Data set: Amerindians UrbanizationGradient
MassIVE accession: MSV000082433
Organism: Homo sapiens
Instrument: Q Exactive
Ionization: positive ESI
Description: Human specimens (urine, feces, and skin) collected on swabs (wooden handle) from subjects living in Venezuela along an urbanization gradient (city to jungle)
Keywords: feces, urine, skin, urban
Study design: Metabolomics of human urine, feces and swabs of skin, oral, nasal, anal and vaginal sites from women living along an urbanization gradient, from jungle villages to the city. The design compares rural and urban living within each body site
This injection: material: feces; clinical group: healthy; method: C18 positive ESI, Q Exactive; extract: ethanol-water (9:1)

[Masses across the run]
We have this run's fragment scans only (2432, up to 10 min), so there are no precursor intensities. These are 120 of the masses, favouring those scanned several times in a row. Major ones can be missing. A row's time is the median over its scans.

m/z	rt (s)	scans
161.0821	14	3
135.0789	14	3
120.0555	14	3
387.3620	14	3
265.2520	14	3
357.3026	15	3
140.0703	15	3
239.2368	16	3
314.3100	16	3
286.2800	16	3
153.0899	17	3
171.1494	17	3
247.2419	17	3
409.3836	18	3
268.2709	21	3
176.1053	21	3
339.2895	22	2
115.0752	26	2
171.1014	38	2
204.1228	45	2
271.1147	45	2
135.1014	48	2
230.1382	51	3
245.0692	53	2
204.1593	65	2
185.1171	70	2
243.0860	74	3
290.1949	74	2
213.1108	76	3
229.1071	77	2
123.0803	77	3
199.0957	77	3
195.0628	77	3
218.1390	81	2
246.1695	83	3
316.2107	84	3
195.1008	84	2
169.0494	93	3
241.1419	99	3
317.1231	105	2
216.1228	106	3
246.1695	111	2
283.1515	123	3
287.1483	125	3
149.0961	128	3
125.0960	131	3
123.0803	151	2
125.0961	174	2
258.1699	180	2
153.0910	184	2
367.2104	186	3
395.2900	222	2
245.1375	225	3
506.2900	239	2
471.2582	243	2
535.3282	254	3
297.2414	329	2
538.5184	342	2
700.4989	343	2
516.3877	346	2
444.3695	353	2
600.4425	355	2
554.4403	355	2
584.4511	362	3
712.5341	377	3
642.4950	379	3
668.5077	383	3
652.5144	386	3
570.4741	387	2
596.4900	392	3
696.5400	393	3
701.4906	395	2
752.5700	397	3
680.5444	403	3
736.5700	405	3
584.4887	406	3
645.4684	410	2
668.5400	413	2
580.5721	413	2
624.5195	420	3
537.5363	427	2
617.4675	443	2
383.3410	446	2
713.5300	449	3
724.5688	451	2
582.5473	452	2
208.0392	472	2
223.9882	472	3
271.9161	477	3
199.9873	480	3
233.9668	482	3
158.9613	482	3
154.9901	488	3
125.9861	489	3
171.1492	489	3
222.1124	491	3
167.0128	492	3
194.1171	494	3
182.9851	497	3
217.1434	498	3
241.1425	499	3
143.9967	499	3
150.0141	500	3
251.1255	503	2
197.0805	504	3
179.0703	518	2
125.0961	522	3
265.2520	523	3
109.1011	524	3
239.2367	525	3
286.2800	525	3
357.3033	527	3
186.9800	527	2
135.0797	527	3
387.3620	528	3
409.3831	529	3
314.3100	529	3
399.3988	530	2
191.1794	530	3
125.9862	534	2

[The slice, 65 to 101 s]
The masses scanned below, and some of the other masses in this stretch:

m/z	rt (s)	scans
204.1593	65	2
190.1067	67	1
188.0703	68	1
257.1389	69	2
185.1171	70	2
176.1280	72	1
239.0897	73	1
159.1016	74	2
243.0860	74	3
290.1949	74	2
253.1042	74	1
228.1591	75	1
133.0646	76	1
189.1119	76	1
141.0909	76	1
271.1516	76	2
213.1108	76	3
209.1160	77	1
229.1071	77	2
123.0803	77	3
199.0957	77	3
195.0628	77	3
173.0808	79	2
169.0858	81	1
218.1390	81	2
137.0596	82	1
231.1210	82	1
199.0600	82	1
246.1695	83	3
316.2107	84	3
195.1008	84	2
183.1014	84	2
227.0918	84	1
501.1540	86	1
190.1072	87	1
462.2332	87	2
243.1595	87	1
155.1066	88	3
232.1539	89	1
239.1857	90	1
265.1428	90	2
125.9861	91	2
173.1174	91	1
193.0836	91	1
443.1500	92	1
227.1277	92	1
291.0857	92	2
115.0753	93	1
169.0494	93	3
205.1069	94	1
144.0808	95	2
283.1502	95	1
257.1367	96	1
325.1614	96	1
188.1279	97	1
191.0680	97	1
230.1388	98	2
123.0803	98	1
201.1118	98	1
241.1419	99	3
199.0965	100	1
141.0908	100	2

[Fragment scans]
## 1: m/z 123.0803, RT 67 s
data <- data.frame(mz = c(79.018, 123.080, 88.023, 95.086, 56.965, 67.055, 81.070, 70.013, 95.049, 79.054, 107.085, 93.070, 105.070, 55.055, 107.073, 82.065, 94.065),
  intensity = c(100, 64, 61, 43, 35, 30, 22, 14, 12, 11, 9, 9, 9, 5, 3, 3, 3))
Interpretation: Ion C8H11O+, likely [M+H]+ of C8H10O; structure open. Estimated probability 0.95.
Assigned peaks: 55.055: C4H7+ (loss of C4H4O) | 67.055: C5H7+ (loss of C3H4O) | 79.018: C5H3O+ (loss of C3H8) | 79.054: C6H7+ (loss of C2H4O) | 81.070: C6H9+ (loss of C2H2O) | 93.070: C7H9+ (loss of CH2O) | 95.049: C6H7O+ (loss of C2H4) | 95.086: C7H11+ (loss of CO) | 105.070: C8H9+ (loss of H2O)

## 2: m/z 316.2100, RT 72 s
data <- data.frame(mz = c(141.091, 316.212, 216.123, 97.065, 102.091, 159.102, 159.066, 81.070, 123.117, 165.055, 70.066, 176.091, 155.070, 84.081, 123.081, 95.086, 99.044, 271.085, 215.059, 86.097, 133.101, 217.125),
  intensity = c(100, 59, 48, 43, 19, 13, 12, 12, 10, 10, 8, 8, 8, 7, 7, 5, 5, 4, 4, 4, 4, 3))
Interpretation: Ion formula probably C16H30NO5+. Estimated probability 0.73.
Assigned peaks: 70.066: C4H8N+ | 81.070: C6H9+ | 84.081: C5H10N+ | 95.086: C7H11+ | 97.065: C6H9O+ | 99.044: C5H7O2+ | 102.091: C5H12NO+ | 123.117: C9H15+ | 141.091: C8H13O2+ | 155.070: C8H11O3+ | 159.066: C7H11O4+ | 159.102: C8H15O3+ | 165.055: C9H9O3+ | 176.091: C7H14NO4+ | 216.123: C10H18NO4+ | 316.212: C16H30NO5+ (precursor)
Chance of each structure for C16H29NO5 [M+H]+: COC(=O)CCC(=O)OCCN1C(C)(C)CC(O)CC1(C)C, p=0.19 | C=C(CC(=O)OC)OOCCN1C(C)(C)CC(O)CC1(C)C, p=0.11 | other, p=0.70

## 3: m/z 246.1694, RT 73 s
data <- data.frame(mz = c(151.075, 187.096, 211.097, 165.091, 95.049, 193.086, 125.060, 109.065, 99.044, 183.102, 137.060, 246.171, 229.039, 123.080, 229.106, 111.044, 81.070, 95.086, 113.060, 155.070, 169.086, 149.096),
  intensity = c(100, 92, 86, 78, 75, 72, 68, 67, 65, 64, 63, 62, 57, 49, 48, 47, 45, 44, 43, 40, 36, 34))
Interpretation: Composition C12H24NO4+; not identified further. Estimated probability 0.96.
Assigned peaks: 81.070: C6H9+ | 95.049: C6H7O+ | 95.086: C7H11+ | 99.044: C5H7O2+ | 109.065: C7H9O+ | 111.044: C6H7O2+ | 113.060: C6H9O2+ | 125.060: C7H9O2+ | 151.075: C9H11O2+ | 165.091: C10H13O2+ | 169.086: C9H13O3+ | 183.102: C10H15O3+ | 187.096: C9H15O4+ (loss of C3H9N) | 246.171: C12H24NO4+ (precursor)

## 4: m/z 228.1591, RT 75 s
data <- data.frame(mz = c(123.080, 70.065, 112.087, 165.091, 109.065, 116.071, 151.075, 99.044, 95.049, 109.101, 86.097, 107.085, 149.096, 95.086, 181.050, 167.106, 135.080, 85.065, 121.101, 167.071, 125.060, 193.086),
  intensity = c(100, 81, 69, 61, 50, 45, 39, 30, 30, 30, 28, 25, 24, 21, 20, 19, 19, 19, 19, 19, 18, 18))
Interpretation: Composition C12H22NO3+; not identified further. Estimated probability 1.00.
Assigned peaks: 85.065: C5H9O+ | 95.049: C6H7O+ | 95.086: C7H11+ | 99.044: C5H7O2+ | 107.085: C8H11+ | 109.065: C7H9O+ | 109.101: C8H13+ | 125.060: C7H9O2+ | 151.075: C9H11O2+ | 165.091: C10H13O2+ | 167.106: C10H15O2+ (loss of C2H7NO)

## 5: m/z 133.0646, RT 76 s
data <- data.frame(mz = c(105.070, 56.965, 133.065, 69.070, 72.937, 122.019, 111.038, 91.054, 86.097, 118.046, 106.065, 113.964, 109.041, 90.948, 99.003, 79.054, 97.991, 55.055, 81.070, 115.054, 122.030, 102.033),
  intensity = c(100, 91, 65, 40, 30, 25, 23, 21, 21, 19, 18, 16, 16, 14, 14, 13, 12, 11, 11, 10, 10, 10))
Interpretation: Losses from the precursor: H2O to 115.054, CO to 105.070, C2H2O to 91.054. By mass alone: 115.054 C9H7+, 105.070 C8H9+, 102.033 C7H4N+, 91.054 C7H7+, 86.097 C5H12N+, 79.054 C6H7+, 69.070 C5H9+, 55.055 C4H7+. Commonly read as 91.054 (benzyl or tropylium), 86.097 (leucine or isoleucine immonium), though other structures fit.

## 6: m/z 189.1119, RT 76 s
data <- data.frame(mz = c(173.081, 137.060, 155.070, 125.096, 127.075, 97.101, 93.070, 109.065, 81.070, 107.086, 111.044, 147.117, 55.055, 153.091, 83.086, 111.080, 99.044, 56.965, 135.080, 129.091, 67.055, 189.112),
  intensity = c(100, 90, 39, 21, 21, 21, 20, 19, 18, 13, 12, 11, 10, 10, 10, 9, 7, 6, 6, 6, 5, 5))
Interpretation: Composition C9H17O4+; not identified further. Estimated probability 1.00.
Assigned peaks: 55.055: C4H7+ | 67.055: C5H7+ | 81.070: C6H9+ | 83.086: C6H11+ | 93.070: C7H9+ | 97.101: C7H13+ (loss of C2H4O4) | 99.044: C5H7O2+ (loss of C4H10O2) | 107.086: C8H11+ | 109.065: C7H9O+ | 111.044: C6H7O2+ | 111.080: C7H11O+ (loss of C2H6O3) | 127.075: C7H11O2+ (loss of C2H6O2) | 129.091: C7H13O2+ (loss of C2H4O2) | 137.060: C8H9O2+ | 153.091: C9H13O2+ (loss of 2 H2O) | 155.070: C8H11O3+ | 173.081: C8H13O4+ (loss of CH4) | 189.112: C9H17O4+ (precursor)

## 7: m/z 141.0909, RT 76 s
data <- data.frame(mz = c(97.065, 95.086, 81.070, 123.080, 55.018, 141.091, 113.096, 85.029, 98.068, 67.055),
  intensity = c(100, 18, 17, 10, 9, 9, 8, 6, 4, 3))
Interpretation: Composition C8H13O2+; not identified further. Estimated probability 1.00.
Assigned peaks: 55.018: C3H3O+ (loss of C5H10O) | 81.070: C6H9+ (loss of C2H4O2) | 85.029: C4H5O2+ (loss of C4H8) | 95.086: C7H11+ (loss of CH2O2) | 97.065: C6H9O+ (loss of C2H4O) | 113.096: C7H13O+ (loss of CO) | 141.091: C8H13O2+ (precursor)

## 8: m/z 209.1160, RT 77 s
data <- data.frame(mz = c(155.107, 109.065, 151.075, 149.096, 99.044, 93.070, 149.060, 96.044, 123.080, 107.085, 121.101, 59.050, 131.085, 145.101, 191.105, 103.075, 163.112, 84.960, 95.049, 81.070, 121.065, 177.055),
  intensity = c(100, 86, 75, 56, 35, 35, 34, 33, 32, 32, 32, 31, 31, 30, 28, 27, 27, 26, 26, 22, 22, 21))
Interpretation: Losses from the precursor: H2O to 191.105, CH2O2 to 163.112, CH2O2 + H2O to 145.101. By mass alone: 145.101 C11H13+, 131.085 C10H11+, 107.085 C8H11+, 93.070 C7H9+, 81.070 C6H9+, 59.050 C3H7O+.

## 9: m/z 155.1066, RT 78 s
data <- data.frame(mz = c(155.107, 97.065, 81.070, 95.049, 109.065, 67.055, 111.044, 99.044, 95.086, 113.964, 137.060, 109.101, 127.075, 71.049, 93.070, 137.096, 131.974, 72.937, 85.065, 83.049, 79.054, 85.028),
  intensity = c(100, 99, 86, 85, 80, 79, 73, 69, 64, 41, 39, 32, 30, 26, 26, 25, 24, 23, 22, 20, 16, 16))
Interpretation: Composition C9H15O2+; not identified further. Estimated probability 1.00.
Assigned peaks: 67.055: C5H7+ (loss of C4H8O2) | 71.049: C4H7O+ (loss of C5H8O) | 79.054: C6H7+ (loss of C3H8O2) | 81.070: C6H9+ (loss of C3H6O2) | 83.049: C5H7O+ (loss of C4H8O) | 85.028: C4H5O2+ (loss of C5H10) | 85.065: C5H9O+ (loss of C4H6O) | 93.070: C7H9+ (loss of C2H6O2) | 95.049: C6H7O+ (loss of C3H8O) | 95.086: C7H11+ (loss of C2H4O2) | 97.065: C6H9O+ (loss of C3H6O) | 99.044: C5H7O2+ (loss of C4H8) | 109.065: C7H9O+ (loss of C2H6O) | 109.101: C8H13+ (loss of CH2O2) | 111.044: C6H7O2+ (loss of C3H8) | 127.075: C7H11O2+ (loss of C2H4) | 137.096: C9H13O+ (loss of H2O) | 155.107: C9H15O2+ (precursor)

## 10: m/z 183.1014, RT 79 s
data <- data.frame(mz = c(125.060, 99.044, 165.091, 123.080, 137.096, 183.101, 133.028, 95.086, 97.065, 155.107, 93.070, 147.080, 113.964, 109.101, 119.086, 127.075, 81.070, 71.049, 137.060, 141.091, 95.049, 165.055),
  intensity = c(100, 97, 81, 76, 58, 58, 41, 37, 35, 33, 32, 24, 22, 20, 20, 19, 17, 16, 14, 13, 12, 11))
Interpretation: Composition C10H15O3+; not identified further. Estimated probability 1.00.
Assigned peaks: 71.049: C4H7O+ | 81.070: C6H9+ | 93.070: C7H9+ (loss of C3H6O3) | 95.049: C6H7O+ (loss of C4H8O2) | 95.086: C7H11+ (loss of C3H4O3) | 97.065: C6H9O+ (loss of C4H6O2) | 99.044: C5H7O2+ (loss of C5H8O) | 109.101: C8H13+ (loss of C2H2O3) | 119.086: C9H11+ (loss of CH2O2 + H2O) | 125.060: C7H9O2+ (loss of C3H6O) | 127.075: C7H11O2+ (loss of C3H4O) | 137.060: C8H9O2+ (loss of C2H6O) | 137.096: C9H13O+ (loss of CH2O2) | 141.091: C8H13O2+ (loss of C2H2O) | 147.080: C10H11O+ (loss of 2 H2O) | 155.107: C9H15O2+ (loss of CO) | 165.091: C10H13O2+ (loss of H2O) | 183.101: C10H15O3+ (precursor)

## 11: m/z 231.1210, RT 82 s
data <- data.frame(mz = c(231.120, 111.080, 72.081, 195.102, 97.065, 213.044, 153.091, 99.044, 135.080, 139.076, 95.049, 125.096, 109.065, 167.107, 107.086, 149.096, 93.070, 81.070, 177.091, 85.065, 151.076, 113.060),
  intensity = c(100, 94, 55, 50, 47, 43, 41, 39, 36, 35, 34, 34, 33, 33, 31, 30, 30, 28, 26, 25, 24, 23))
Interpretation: By mass alone: 107.086 C8H11+, 93.070 C7H9+, 81.070 C6H9+, 72.081 C4H10N+.

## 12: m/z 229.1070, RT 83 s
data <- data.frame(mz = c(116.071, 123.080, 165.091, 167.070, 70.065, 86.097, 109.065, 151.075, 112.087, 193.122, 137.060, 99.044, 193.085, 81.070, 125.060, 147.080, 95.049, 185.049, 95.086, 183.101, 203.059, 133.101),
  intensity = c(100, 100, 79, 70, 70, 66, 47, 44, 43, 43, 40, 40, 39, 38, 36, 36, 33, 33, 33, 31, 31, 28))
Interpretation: Losses from the precursor: 2 H2O to 193.085, CH2O2 to 183.101, CH2O2 + H2O to 165.091. By mass alone: 95.086 C7H11+, 86.097 C5H12N+, 81.070 C6H9+, 70.065 C4H8N+. Commonly read as 86.097 (leucine or isoleucine immonium), 70.065 (proline immonium), though other structures fit.

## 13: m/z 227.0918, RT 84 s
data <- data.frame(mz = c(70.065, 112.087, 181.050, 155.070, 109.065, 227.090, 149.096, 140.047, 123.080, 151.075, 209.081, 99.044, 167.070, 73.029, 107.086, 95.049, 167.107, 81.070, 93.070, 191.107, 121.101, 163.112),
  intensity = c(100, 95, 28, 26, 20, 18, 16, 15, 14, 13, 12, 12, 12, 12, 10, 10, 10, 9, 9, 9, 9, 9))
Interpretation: Tentative formulas, best first: C12H11N4O+, score 0.11. Losses from the precursor: H2O to 209.081, C2H6O to 181.050, C2H4O2 to 167.070, C5H8O4 to 95.049. By mass alone: 107.086 C8H11+, 93.070 C7H9+, 81.070 C6H9+, 73.029 C3H5O2+, 70.065 C4H8N+. Commonly read as 70.065 (proline immonium), though other structures fit.

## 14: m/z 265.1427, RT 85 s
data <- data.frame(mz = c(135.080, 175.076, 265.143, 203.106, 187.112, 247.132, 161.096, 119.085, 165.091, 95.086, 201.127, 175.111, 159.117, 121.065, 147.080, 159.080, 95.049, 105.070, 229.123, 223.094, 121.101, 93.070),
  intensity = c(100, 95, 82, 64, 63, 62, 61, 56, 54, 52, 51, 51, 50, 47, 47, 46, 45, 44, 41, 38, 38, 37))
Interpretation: Losses from the precursor: H2O to 247.132, CH2O2 + H2O to 201.127, C6H10O4 to 119.085. By mass alone: 159.117 C12H15+, 119.085 C9H11+, 105.070 C8H9+, 95.086 C7H11+, 93.070 C7H9+.

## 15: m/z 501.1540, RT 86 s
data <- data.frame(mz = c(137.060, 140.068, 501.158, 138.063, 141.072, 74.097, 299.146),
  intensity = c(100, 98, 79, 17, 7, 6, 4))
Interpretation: Tentatively Kelampayoside A, COc1cc(OC2OC(COC3OCC(O)(CO)C3O)C(O)C(O)C2O)cc(OC)c1OC or a related isomer (C20H30O13, [M+Na]+).

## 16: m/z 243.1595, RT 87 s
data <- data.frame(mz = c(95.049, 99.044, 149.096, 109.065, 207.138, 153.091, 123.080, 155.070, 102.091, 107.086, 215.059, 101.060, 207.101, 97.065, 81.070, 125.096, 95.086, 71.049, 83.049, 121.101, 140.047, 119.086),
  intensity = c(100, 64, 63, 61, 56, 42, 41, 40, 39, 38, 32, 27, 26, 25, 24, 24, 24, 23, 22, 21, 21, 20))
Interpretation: Ion C13H23O4+, likely [M+H]+ of C13H22O4; structure open. Estimated probability 0.89.
Assigned peaks: 71.049: C4H7O+ | 81.070: C6H9+ | 83.049: C5H7O+ | 95.049: C6H7O+ | 95.086: C7H11+ | 97.065: C6H9O+ | 99.044: C5H7O2+ | 101.060: C5H9O2+ | 107.086: C8H11+ | 109.065: C7H9O+ | 119.086: C9H11+ | 140.047: C7H8O3+• | 153.091: C9H13O2+ (loss of C4H10O2) | 155.070: C8H11O3+ (loss of C5H12O) | 207.138: C13H19O2+ (loss of 2 H2O)

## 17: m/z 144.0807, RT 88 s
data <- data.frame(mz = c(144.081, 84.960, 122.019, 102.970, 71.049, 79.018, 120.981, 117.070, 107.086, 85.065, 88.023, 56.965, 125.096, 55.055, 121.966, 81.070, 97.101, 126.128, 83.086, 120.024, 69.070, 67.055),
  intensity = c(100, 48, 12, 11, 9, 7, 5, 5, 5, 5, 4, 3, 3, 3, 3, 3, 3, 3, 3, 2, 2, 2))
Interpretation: Ion formula probably C10H10N+. This scan alone may not settle the call.

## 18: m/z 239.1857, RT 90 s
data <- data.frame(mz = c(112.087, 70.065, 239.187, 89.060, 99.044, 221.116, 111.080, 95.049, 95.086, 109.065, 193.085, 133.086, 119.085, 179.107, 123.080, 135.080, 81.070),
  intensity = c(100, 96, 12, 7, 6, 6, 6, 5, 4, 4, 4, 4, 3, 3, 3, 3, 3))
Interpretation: Tentative formulas, best first: C12H23N4O+, score 0.17. By mass alone: 70.065 C4H8N+. Commonly read as 70.065 (proline immonium), though other structures fit.

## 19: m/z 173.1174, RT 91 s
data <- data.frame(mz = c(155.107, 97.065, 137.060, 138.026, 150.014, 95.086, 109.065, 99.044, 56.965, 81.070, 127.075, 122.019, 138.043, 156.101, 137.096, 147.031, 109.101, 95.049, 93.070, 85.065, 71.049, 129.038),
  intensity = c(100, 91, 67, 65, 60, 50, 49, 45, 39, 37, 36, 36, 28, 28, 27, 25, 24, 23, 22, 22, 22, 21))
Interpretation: Ion C9H17O3+, likely [M+H]+ of C9H16O3; structure open. Estimated probability 0.84.
Assigned peaks: 71.049: C4H7O+ | 81.070: C6H9+ (loss of C3H8O3) | 85.065: C5H9O+ (loss of C4H8O2) | 93.070: C7H9+ | 95.049: C6H7O+ | 95.086: C7H11+ (loss of C2H6O3) | 97.065: C6H9O+ (loss of C3H8O2) | 99.044: C5H7O2+ (loss of C4H10O) | 109.065: C7H9O+ | 109.101: C8H13+ (loss of CH2O2 + H2O) | 127.075: C7H11O2+ (loss of C2H6O) | 137.096: C9H13O+ (loss of 2 H2O) | 155.107: C9H15O2+ (loss of H2O)

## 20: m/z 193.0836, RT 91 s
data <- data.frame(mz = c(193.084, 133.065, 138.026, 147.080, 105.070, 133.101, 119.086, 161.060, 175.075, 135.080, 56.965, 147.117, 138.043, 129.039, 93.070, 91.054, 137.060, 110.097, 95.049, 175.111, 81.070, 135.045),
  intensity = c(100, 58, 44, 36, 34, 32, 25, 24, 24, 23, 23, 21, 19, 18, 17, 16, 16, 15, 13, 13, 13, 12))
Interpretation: Ion formula probably C9H14NaO3+. This spectrum alone may not be enough to confirm it. Estimated probability 0.68.
Assigned peaks: 81.070: C6H9+ | 91.054: C7H7+ | 93.070: C7H9+ | 95.049: C6H7O+ (loss of C3H7NaO2) | 105.070: C8H9+ | 119.086: C9H11+ | 133.065: C9H9O+ | 137.060: C8H9O2+ | 193.084: C9H14NaO3+ (precursor)

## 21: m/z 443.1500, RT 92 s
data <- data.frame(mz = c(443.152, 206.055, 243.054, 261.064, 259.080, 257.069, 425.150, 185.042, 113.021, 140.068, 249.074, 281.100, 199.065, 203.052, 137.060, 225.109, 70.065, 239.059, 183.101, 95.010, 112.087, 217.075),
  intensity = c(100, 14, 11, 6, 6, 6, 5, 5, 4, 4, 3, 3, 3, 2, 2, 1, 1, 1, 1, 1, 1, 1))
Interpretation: By mass alone: 70.065 C4H8N+.

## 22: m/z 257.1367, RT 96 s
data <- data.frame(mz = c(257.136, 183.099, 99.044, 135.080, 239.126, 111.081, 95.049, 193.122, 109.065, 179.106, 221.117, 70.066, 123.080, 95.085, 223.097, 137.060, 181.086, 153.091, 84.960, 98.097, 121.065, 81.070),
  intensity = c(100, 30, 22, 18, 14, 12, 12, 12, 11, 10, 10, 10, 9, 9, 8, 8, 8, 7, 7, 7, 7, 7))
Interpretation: Losses from the precursor: H2O to 239.126, CH2O2 + H2O to 193.122. By mass alone: 98.097 C6H12N+, 95.085 C7H11+, 81.070 C6H9+, 70.066 C4H8N+. Commonly read as 70.066 (proline immonium), though other structures fit.

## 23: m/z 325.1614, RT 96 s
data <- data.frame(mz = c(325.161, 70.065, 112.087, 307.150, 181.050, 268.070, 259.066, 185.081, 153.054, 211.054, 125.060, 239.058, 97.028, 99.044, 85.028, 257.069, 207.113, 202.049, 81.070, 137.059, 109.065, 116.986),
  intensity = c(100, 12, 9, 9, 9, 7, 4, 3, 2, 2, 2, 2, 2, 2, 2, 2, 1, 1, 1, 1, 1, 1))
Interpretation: Losses from the precursor: H2O to 307.150. By mass alone: 85.028 C4H5O2+, 81.070 C6H9+, 70.065 C4H8N+. Commonly read as 70.065 (proline immonium), though other structures fit.

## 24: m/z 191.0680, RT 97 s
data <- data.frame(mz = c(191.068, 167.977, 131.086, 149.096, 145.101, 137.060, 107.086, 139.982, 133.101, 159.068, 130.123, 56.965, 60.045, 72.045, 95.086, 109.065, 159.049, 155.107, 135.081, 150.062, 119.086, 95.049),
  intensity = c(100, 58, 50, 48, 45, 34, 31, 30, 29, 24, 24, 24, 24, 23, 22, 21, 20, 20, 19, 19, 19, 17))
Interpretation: Ion formula probably C9H12NaO3+. This scan alone may not settle the call. Some main peaks are unassigned, so the spectrum may be mixed.

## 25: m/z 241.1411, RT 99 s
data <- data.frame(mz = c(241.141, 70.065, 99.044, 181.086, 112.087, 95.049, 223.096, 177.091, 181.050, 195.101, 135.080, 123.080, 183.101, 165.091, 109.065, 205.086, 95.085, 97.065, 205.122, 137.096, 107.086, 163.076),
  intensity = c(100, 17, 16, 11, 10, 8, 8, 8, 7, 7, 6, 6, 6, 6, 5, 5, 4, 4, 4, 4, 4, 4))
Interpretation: By mass alone: 70.065 C4H8N+. Commonly read as 70.065 (proline immonium), though other structures fit.

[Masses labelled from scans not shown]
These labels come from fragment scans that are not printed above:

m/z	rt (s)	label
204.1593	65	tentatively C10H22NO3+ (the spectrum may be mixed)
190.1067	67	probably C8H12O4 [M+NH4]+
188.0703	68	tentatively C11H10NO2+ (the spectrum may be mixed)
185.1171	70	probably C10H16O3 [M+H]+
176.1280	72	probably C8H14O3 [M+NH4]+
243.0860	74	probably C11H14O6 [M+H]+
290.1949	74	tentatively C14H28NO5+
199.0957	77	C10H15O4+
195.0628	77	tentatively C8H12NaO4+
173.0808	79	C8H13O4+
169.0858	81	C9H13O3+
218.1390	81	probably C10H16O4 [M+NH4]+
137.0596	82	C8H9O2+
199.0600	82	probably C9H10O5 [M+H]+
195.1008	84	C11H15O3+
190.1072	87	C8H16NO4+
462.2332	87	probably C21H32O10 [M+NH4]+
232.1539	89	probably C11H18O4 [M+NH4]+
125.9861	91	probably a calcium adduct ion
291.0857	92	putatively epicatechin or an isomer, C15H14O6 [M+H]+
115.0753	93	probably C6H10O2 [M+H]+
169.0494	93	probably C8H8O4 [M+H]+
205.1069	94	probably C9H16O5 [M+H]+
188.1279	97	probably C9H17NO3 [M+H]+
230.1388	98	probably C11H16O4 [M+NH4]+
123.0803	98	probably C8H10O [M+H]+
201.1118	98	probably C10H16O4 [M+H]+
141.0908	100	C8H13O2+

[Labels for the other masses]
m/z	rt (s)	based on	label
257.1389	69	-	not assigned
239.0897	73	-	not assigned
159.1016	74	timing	probably [M+H]+ of the molecule that gives 176.1280 (C8H14O3)
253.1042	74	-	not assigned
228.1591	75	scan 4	C12H22NO3+
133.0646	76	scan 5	not assigned
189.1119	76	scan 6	C9H17O4+
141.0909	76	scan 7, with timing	probably [M+H-H2O]+ of the molecule that gives 176.1280 (C8H14O3)
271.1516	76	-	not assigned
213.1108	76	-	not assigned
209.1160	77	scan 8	not assigned
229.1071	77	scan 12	not assigned
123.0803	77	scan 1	probably C8H10O [M+H]+
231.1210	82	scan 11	not assigned
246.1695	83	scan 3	C12H24NO4+
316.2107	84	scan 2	tentatively C16H30NO5+
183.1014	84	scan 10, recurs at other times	C10H15O3+ (perhaps background, or a peak's tail)
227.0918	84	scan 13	not assigned
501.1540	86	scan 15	tentatively Kelampayoside A or an isomer, C20H30O13 [M+Na]+
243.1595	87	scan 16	probably C13H22O4 [M+H]+
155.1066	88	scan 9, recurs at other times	C9H15O2+ (perhaps background, or a peak's tail)
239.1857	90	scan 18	not assigned
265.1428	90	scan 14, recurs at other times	not assigned (perhaps background, or a peak's tail)
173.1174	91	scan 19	probably C9H16O3 [M+H]+
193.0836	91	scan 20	tentatively C9H14NaO3+
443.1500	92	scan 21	not assigned
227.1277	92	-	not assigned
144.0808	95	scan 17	tentatively C10H10N+
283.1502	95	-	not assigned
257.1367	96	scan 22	not assigned
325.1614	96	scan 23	not assigned
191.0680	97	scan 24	tentatively C9H12NaO3+ (the spectrum may be mixed)
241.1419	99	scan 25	not assigned
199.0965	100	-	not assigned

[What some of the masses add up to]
- At 72 s, 3 masses probably come from one molecule, C8H14O3: 176.1280 [M+NH4]+, 159.1016 [M+H]+ and 141.0909 [M+H-H2O]+.